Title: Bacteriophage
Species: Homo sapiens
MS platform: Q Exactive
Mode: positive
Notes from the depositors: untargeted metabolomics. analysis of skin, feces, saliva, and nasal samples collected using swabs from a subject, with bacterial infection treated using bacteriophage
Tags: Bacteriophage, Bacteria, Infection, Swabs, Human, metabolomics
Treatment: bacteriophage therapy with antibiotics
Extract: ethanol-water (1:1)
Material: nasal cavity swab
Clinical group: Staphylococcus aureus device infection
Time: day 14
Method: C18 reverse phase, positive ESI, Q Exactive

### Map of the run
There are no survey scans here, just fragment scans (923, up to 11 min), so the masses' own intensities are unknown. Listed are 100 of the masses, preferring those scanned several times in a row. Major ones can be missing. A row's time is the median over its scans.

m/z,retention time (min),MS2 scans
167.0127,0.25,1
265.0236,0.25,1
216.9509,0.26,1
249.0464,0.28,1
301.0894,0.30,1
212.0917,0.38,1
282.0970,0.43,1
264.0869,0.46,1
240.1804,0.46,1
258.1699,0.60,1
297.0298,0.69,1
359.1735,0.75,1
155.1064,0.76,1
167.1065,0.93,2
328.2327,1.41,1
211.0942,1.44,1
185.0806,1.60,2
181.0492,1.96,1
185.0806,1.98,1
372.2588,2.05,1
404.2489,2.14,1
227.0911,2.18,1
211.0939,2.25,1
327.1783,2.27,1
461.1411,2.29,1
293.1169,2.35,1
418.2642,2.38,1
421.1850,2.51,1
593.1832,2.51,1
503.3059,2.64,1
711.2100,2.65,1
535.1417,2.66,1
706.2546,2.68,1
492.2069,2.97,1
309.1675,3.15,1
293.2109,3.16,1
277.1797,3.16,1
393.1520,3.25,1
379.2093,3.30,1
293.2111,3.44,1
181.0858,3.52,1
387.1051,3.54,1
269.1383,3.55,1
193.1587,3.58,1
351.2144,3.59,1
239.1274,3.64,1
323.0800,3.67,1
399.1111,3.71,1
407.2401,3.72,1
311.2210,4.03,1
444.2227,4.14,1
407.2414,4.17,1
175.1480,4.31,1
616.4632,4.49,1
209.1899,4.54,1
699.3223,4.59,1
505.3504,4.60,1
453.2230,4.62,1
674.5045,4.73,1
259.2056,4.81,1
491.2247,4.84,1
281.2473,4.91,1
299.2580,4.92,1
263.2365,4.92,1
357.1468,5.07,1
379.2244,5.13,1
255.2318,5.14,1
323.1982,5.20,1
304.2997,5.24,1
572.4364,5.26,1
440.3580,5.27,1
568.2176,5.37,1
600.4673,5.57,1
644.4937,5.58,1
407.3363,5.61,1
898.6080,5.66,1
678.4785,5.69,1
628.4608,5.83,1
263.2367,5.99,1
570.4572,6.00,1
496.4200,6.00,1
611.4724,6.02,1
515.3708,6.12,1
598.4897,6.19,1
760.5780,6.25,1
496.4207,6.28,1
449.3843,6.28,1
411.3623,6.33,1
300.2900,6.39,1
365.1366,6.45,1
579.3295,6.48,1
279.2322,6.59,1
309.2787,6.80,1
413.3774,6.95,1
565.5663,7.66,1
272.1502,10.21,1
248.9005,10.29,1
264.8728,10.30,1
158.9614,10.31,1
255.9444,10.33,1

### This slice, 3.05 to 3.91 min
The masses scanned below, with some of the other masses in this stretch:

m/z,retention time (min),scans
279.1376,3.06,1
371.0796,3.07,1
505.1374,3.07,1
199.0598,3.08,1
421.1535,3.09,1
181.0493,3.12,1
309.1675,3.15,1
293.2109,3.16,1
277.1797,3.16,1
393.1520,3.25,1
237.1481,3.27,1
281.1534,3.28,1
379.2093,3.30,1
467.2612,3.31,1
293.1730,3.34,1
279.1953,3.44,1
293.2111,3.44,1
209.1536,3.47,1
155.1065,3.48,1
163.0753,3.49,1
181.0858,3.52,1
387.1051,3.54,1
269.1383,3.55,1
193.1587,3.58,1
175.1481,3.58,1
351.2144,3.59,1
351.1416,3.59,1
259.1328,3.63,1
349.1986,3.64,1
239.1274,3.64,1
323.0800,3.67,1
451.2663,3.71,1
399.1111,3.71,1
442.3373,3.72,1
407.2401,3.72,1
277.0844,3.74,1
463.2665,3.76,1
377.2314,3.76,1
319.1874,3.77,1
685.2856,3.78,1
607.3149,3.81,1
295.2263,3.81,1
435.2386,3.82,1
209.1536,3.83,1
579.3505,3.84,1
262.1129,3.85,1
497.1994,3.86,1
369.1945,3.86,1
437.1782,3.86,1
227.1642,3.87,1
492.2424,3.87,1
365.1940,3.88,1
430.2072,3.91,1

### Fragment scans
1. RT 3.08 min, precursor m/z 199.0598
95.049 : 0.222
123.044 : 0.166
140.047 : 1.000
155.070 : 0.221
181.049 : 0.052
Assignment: C9H10O5, seen as [M+H]+. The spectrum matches Syringic acid, COc1cc(C(=O)O)cc(OC)c1O (MSI level 2). Class: Benzenoids / Benzene and substituted derivatives.
Peak assignments: 181.049 C9H9O4+ loss of H2O; 155.070 C8H11O3+ loss of CO2; 140.047 C7H8O3+•; 123.044 C7H7O2+ loss of C2H4O3; 95.049 C6H7O+

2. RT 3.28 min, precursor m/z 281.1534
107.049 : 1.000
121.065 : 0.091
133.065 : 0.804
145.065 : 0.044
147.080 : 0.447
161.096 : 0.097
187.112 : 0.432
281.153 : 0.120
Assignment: Composition C19H21O2+; not identified further. Confidence 0.98.
Peak assignments: 281.153 C19H21O2+ (precursor); 187.112 C13H15O+ loss of C6H6O; 161.096 C11H13O+; 147.080 C10H11O+; 145.065 C10H9O+; 133.065 C9H9O+; 121.065 C8H9O+; 107.049 C7H7O+

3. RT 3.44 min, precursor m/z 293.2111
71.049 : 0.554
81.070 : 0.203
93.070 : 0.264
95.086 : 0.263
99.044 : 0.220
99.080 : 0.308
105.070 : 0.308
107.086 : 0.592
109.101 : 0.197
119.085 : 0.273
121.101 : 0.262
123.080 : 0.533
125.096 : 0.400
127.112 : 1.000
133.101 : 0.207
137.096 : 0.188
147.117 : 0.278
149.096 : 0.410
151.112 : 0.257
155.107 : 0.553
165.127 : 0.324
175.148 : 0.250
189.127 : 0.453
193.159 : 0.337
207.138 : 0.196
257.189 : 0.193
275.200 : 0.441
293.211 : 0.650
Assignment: Composition C18H29O3+; not identified further. Confidence 1.00.
Peak assignments: 293.211 C18H29O3+ (precursor); 275.200 C18H27O2+ loss of H2O; 257.189 C18H25O+ loss of 2 H2O; 207.138 C13H19O2+ loss of C5H10O; 193.159 C13H21O+; 189.127 C13H17O+; 175.148 C13H19+; 165.127 C11H17O+; 155.107 C9H15O2+; 151.112 C10H15O+; 149.096 C10H13O+; 147.117 C11H15+; 137.096 C9H13O+; 133.101 C10H13+; 127.112 C8H15O+; 125.096 C8H13O+; 123.080 C8H11O+; 121.101 C9H13+; 119.085 C9H11+; 109.101 C8H13+; 107.086 C8H11+; 105.070 C8H9+; 99.080 C6H11O+; 99.044 C5H7O2+; 95.086 C7H11+; 93.070 C7H9+; 81.070 C6H9+; 71.049 C4H7O+

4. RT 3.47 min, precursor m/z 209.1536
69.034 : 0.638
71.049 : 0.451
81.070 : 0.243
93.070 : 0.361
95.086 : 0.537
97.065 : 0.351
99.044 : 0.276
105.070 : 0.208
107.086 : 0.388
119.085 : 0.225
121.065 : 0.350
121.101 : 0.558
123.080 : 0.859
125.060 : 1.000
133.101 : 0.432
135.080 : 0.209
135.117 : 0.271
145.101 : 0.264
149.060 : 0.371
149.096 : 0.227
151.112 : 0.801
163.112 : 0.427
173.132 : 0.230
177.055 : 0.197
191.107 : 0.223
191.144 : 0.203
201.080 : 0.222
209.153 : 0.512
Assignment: Ion C13H21O2+, likely [M+H]+ of C13H20O2; structure open. Confidence 0.76.
Peak assignments: 209.153 C13H21O2+ (precursor); 191.144 C13H19O+ loss of H2O; 173.132 C13H17+ loss of 2 H2O; 163.112 C11H15O+ loss of C2H6O; 151.112 C10H15O+ loss of C3H6O; 149.096 C10H13O+ loss of C3H8O; 145.101 C11H13+; 135.117 C10H15+ loss of C3H6O2; 135.080 C9H11O+ loss of C4H10O; 133.101 C10H13+ loss of C3H8O2; 125.060 C7H9O2+ loss of C6H12; 123.080 C8H11O+ loss of C5H10O; 121.101 C9H13+ loss of C4H8O2; 121.065 C8H9O+ loss of C5H12O; 119.085 C9H11+ loss of C4H10O2; 107.086 C8H11+; 105.070 C8H9+; 99.044 C5H7O2+; 97.065 C6H9O+; 95.086 C7H11+; 93.070 C7H9+; 81.070 C6H9+; 71.049 C4H7O+; 69.034 C4H5O+
Candidates for C13H20O2 [M+H]+, with the chance of each: CC(=O)C=CC12OC1(C)CCCC2(C)C (7%); hydroxy-beta-ionone, CC(=O)C=CC1=C(C)CC(O)CC1(C)C (5%); not listed (88%)

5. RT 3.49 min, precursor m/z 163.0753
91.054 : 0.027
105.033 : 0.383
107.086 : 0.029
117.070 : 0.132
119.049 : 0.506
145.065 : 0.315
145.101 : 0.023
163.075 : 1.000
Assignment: Composition C10H11O2+; not identified further. Confidence 1.00.
Peak assignments: 163.075 C10H11O2+ (precursor); 145.065 C10H9O+ loss of H2O; 119.049 C8H7O+ loss of C2H4O; 117.070 C9H9+ loss of CH2O2; 107.086 C8H11+ loss of C2O2; 105.033 C7H5O+ loss of C3H6O; 91.054 C7H7+ loss of C3H4O2

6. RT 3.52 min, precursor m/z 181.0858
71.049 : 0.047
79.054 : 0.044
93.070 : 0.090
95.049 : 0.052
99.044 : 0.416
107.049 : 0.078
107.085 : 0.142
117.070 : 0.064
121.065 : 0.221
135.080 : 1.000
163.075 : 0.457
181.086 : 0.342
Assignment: Composition C10H13O3+; not identified further. Confidence 1.00.
Peak assignments: 181.086 C10H13O3+ (precursor); 163.075 C10H11O2+ loss of H2O; 135.080 C9H11O+ loss of CH2O2; 121.065 C8H9O+ loss of C2H4O2; 117.070 C9H9+ loss of CH2O2 + H2O; 107.085 C8H11+ loss of C2H2O3; 107.049 C7H7O+ loss of C3H6O2; 99.044 C5H7O2+ loss of C5H6O; 95.049 C6H7O+ loss of C4H6O2; 93.070 C7H9+ loss of C3H4O3; 79.054 C6H7+; 71.049 C4H7O+

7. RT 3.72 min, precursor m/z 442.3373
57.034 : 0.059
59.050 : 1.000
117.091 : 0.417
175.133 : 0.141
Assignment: [M+NH4]+ of C21H44O8, probably PPG (7), CC(O)COC(C)COC(C)COC(C)COC(C)COC(C)COC(C)CO. Confidence 0.86. Class: Organooxygen compounds.
Peak assignments: 175.133 C9H19O3+; 117.091 C6H13O2+; 59.050 C3H7O+; 57.034 C3H5O+
Candidates for C21H44O8 [M+NH4]+, with the chance of each: PPG (7), CC(O)COC(C)COC(C)COC(C)COC(C)COC(C)COC(C)CO (86%); CC(O)COCC(C)OCC(C)OCC(C)OCC(C)OCC(C)OCC(C)O (3%); not listed (11%)

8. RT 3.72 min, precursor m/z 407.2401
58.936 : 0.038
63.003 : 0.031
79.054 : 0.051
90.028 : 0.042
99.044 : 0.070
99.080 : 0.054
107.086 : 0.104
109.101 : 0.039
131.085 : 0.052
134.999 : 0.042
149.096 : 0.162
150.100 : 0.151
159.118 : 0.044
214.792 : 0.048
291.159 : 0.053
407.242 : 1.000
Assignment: Ion formula probably C21H36NaO6+. This scan alone may not settle the call. Confidence 0.74.
Peak assignments: 407.242 C21H36NaO6+ (precursor); 159.118 C12H15+; 149.096 C10H13O+; 131.085 C10H11+; 109.101 C8H13+; 107.086 C8H11+; 99.080 C6H11O+; 99.044 C5H7O2+; 79.054 C6H7+

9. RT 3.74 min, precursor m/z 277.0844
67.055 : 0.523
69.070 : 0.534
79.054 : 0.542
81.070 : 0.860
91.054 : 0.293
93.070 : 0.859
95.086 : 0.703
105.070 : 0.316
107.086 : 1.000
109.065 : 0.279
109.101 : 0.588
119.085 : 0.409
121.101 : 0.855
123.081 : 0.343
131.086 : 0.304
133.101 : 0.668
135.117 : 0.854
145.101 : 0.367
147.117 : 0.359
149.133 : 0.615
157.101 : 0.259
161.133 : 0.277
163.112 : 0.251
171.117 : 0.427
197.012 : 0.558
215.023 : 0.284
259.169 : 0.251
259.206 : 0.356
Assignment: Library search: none. Formula: undetermined. Small ions: 163.112 C11H15O+, 157.101 C12H13+, 135.117 C10H15+, 133.101 C10H13+, 131.086 C10H11+, 123.081 C8H11O+, 121.101 C9H13+, 119.085 C9H11+, 109.101 C8H13+, 109.065 C7H9O+, 107.086 C8H11+, 105.070 C8H9+, 95.086 C7H11+, 93.070 C7H9+, 91.054 C7H7+, 81.070 C6H9+, 79.054 C6H7+, 69.070 C5H9+, 67.055 C5H7+.

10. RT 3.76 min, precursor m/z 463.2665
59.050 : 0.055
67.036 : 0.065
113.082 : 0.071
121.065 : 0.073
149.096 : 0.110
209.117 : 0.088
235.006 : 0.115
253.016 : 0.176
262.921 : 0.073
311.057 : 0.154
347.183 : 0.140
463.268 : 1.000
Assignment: Comes out with scan 7, and together they fit one molecule, C21H44O8, as [M+NH4]+ there and [M+K]+ here. The ion is then C21H44KO8+.

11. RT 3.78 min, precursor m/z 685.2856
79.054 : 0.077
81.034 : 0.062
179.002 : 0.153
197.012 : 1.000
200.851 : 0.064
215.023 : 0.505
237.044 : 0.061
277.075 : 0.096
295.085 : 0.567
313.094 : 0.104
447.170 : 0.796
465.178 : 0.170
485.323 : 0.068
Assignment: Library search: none. Formula: undetermined. Small ions: 81.034 C5H5O+, 79.054 C6H7+.

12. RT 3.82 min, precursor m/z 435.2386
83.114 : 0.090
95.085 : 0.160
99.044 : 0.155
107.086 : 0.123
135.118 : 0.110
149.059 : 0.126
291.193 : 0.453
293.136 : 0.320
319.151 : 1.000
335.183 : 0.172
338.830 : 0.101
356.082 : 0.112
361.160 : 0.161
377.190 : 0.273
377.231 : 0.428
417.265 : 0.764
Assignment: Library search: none. Formula: undetermined. Small ions: 107.086 C8H11+, 99.044 C5H7O2+, 95.085 C7H11+.

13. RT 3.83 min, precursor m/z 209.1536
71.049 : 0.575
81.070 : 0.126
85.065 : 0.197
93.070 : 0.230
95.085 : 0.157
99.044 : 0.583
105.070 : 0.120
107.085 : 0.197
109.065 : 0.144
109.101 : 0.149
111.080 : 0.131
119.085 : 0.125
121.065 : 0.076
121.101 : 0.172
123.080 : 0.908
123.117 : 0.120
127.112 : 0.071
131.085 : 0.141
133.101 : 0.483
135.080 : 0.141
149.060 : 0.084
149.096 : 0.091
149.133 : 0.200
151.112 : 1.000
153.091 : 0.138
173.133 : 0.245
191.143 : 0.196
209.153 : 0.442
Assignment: Composition C13H21O2+; not identified further. Confidence 1.00.
Peak assignments: 209.153 C13H21O2+ (precursor); 191.143 C13H19O+ loss of H2O; 173.133 C13H17+ loss of 2 H2O; 153.091 C9H13O2+ loss of C4H8; 151.112 C10H15O+ loss of C3H6O; 149.133 C11H17+ loss of C2H4O2; 149.096 C10H13O+ loss of C3H8O; 135.080 C9H11O+ loss of C4H10O; 133.101 C10H13+ loss of C3H8O2; 131.085 C10H11+; 127.112 C8H15O+ loss of C5H6O; 123.117 C9H15+ loss of C4H6O2; 123.080 C8H11O+ loss of C5H10O; 121.101 C9H13+ loss of C4H8O2; 121.065 C8H9O+ loss of C5H12O; 119.085 C9H11+ loss of C4H10O2; 111.080 C7H11O+ loss of C6H10O; 109.101 C8H13+; 109.065 C7H9O+; 107.085 C8H11+; 105.070 C8H9+; 99.044 C5H7O2+; 95.085 C7H11+; 93.070 C7H9+; 85.065 C5H9O+; 81.070 C6H9+; 71.049 C4H7O+

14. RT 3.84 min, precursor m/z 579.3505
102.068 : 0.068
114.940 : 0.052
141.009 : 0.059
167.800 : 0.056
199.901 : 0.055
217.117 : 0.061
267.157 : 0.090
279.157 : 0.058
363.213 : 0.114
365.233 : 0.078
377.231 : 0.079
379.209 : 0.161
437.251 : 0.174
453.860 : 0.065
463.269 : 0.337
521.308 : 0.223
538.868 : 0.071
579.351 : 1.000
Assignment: Ion formula probably C30H52NaO9+. Confidence 0.66.
Peak assignments: 579.351 C30H52NaO9+ (precursor); 521.308 C27H46NaO8+ loss of C3H6O; 437.251 C22H38NaO7+; 379.209 C19H32NaO6+; 377.231 C22H33O5+; 365.233 C21H33O5+; 363.213 C19H32NaO5+; 279.157 C14H24NaO4+; 267.157 C13H24NaO4+

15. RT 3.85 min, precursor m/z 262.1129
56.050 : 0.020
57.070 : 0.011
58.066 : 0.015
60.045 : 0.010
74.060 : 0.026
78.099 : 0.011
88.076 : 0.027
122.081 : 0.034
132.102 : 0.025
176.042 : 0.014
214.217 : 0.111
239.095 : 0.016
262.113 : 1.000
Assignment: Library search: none. Formula: undetermined. Small ions: 132.102 C6H14NO2+, 122.081 C4H12NO3+, 74.060 C3H8NO+, 60.045 C2H6NO+, 57.070 C4H9+, 56.050 C3H6N+.

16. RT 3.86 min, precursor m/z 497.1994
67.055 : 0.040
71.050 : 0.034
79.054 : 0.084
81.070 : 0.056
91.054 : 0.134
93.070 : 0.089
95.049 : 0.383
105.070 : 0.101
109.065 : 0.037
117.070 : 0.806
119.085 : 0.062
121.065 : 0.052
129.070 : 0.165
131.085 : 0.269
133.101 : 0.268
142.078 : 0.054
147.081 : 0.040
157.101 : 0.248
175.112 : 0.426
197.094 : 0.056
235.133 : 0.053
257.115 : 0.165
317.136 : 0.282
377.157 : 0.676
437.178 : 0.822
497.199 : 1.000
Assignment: Ion C22H34NaO11+, likely [M+Na]+ of C22H34O11; structure open. Confidence 0.81.
Peak assignments: 497.199 C22H34NaO11+ (precursor); 437.178 C20H30NaO9+ loss of C2H4O2; 377.157 C18H26NaO7+; 317.136 C16H22NaO5+; 257.115 C14H18NaO3+; 235.133 C14H19O3+; 197.094 C12H14NaO+; 175.112 C12H15O+; 157.101 C12H13+; 147.081 C10H11O+; 133.101 C10H13+; 131.085 C10H11+; 129.070 C10H9+; 121.065 C8H9O+; 119.085 C9H11+; 117.070 C9H9+; 109.065 C7H9O+; 105.070 C8H9+; 95.049 C6H7O+; 93.070 C7H9+; 91.054 C7H7+; 81.070 C6H9+; 79.054 C6H7+; 71.050 C4H7O+; 67.055 C5H7+

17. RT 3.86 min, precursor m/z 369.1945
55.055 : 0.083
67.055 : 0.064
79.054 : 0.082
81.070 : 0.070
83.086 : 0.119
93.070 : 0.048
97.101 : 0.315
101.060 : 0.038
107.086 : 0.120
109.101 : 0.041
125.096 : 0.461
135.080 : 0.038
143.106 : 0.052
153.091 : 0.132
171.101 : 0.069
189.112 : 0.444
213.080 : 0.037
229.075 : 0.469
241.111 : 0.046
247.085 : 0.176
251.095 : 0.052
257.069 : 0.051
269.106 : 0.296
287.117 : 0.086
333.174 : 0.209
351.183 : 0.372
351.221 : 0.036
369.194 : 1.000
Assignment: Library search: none. Candidate ion formulas, none certain: C16H33O7S+, score 0.14; C16H35O5P2+, score 0.12. Losses from the precursor: H2O to 351.183, 2 H2O to 333.174. Small ions: 171.101 C9H15O3+, 143.106 C8H15O2+, 135.080 C9H11O+, 125.096 C8H13O+, 109.101 C8H13+, 107.086 C8H11+, 101.060 C5H9O2+, 97.101 C7H13+, 93.070 C7H9+, 83.086 C6H11+, 81.070 C6H9+, 79.054 C6H7+, 67.055 C5H7+, 55.055 C4H7+.

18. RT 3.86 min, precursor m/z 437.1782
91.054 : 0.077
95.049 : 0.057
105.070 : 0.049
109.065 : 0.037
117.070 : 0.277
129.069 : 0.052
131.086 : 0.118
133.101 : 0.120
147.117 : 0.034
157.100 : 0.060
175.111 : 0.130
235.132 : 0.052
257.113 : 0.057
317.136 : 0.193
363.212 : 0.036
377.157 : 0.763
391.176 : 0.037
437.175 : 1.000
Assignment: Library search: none. Formula: undetermined. Losses from the precursor: C2H4O2 to 377.157. Small ions: 133.101 C10H13+, 131.086 C10H11+, 117.070 C9H9+, 105.070 C8H9+, 95.049 C6H7O+, 91.054 C7H7+.

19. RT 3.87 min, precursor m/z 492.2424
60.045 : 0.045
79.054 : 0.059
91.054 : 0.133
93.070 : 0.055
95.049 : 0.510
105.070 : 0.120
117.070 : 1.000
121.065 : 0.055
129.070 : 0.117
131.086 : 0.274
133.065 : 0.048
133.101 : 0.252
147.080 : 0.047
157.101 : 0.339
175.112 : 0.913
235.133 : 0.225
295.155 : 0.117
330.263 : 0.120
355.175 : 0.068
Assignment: Appears at about the same time as scan 16, and together they fit one molecule, C22H34O11, as [M+Na]+ there and [M+NH4]+ here. So this ion is probably C22H38NO11+.
Peak assignments: 355.175 C18H27O7+; 330.263 C18H36NO4+; 295.155 C16H23O5+; 235.133 C14H19O3+; 175.112 C12H15O+; 157.101 C12H13+; 147.080 C10H11O+; 133.101 C10H13+; 133.065 C9H9O+; 131.086 C10H11+; 129.070 C10H9+; 121.065 C8H9O+; 117.070 C9H9+; 105.070 C8H9+; 95.049 C6H7O+; 93.070 C7H9+; 91.054 C7H7+; 79.054 C6H7+

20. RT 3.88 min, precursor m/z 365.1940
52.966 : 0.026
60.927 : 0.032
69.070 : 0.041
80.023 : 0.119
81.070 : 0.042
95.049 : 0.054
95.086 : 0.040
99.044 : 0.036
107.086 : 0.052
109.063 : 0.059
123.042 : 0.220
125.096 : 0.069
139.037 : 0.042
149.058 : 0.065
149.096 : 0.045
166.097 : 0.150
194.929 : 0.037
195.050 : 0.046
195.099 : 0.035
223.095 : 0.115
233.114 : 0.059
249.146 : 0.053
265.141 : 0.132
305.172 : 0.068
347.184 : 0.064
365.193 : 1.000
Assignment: Ion C18H30NaO6+, likely [M+Na]+ of C18H30O6; structure open. This scan alone may not settle the call. Confidence 0.76.
Peak assignments: 365.193 C18H30NaO6+ (precursor); 347.184 C18H28NaO5+ loss of H2O; 305.172 C16H26NaO4+ loss of C2H4O2; 265.141 C13H22NaO4+; 249.146 C13H22NaO3+; 233.114 C12H18NaO3+; 223.095 C10H16NaO4+; 195.099 C9H16NaO3+; 149.096 C10H13O+; 149.058 C7H10NaO2+; 139.037 C5H8NaO3+; 125.096 C8H13O+; 123.042 C5H8NaO2+; 109.063 C5H10NaO+; 107.086 C8H11+; 99.044 C5H7O2+; 95.086 C7H11+; 95.049 C6H7O+; 81.070 C6H9+; 69.070 C5H9+

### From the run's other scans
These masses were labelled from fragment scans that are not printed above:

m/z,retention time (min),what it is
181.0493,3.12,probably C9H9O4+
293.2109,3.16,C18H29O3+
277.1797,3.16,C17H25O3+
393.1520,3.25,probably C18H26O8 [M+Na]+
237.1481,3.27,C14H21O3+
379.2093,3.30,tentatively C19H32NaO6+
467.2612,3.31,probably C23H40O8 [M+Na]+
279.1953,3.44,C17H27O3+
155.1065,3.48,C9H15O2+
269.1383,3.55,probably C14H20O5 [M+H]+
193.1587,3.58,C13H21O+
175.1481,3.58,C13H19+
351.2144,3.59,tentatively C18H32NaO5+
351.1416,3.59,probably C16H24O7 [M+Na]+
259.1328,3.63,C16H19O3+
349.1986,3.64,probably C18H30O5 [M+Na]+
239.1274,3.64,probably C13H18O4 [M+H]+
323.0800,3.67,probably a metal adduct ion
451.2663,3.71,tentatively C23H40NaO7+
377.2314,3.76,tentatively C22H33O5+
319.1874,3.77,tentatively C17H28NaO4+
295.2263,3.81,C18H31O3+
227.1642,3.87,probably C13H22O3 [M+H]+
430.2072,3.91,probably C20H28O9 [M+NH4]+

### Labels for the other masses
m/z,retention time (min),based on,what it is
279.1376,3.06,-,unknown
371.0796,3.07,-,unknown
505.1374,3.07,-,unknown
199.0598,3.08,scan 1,"putatively Syringic acid, C9H10O5 [M+H]+"
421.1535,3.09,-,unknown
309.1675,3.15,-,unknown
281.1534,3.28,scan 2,C19H21O2+
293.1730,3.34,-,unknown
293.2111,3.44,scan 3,C18H29O3+
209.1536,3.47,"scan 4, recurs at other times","probably C13H20O2 [M+H]+ (perhaps background, or a peak's tail)"
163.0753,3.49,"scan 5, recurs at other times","C10H11O2+ (perhaps background, or a peak's tail)"
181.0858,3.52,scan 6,C10H13O3+
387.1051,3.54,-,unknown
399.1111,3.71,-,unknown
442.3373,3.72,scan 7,"likely PPG (7), C21H44O8 [M+NH4]+, usually a lab contaminant"
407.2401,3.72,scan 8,tentatively C21H36NaO6+
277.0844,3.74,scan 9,unknown
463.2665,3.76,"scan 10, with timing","probably [M+K]+ of the molecule that gives 442.3373 (likely PPG (7)), usually a lab contaminant"
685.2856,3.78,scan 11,unknown
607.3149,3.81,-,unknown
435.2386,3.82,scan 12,unknown
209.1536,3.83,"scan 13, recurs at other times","C13H21O2+ (perhaps background, or a peak's tail)"
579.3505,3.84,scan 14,tentatively C30H52NaO9+
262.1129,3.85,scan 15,unknown
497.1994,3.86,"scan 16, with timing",probably [M+Na]+ of the molecule that gives 492.2424 (C22H34O11)
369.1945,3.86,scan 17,unknown
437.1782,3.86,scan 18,unknown
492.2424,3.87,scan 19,probably C22H34O11 [M+NH4]+
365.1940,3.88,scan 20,probably C18H30O6 [M+Na]+

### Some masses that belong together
- At 3.72 min, 2 masses probably come from one molecule, likely PPG (7) (C21H44O8), usually a lab contaminant: 442.3373 [M+NH4]+ and 463.2665 [M+K]+.
- At 3.87 min, 2 masses probably come from one molecule, C22H34O11: 492.2424 [M+NH4]+ and 497.1994 [M+Na]+.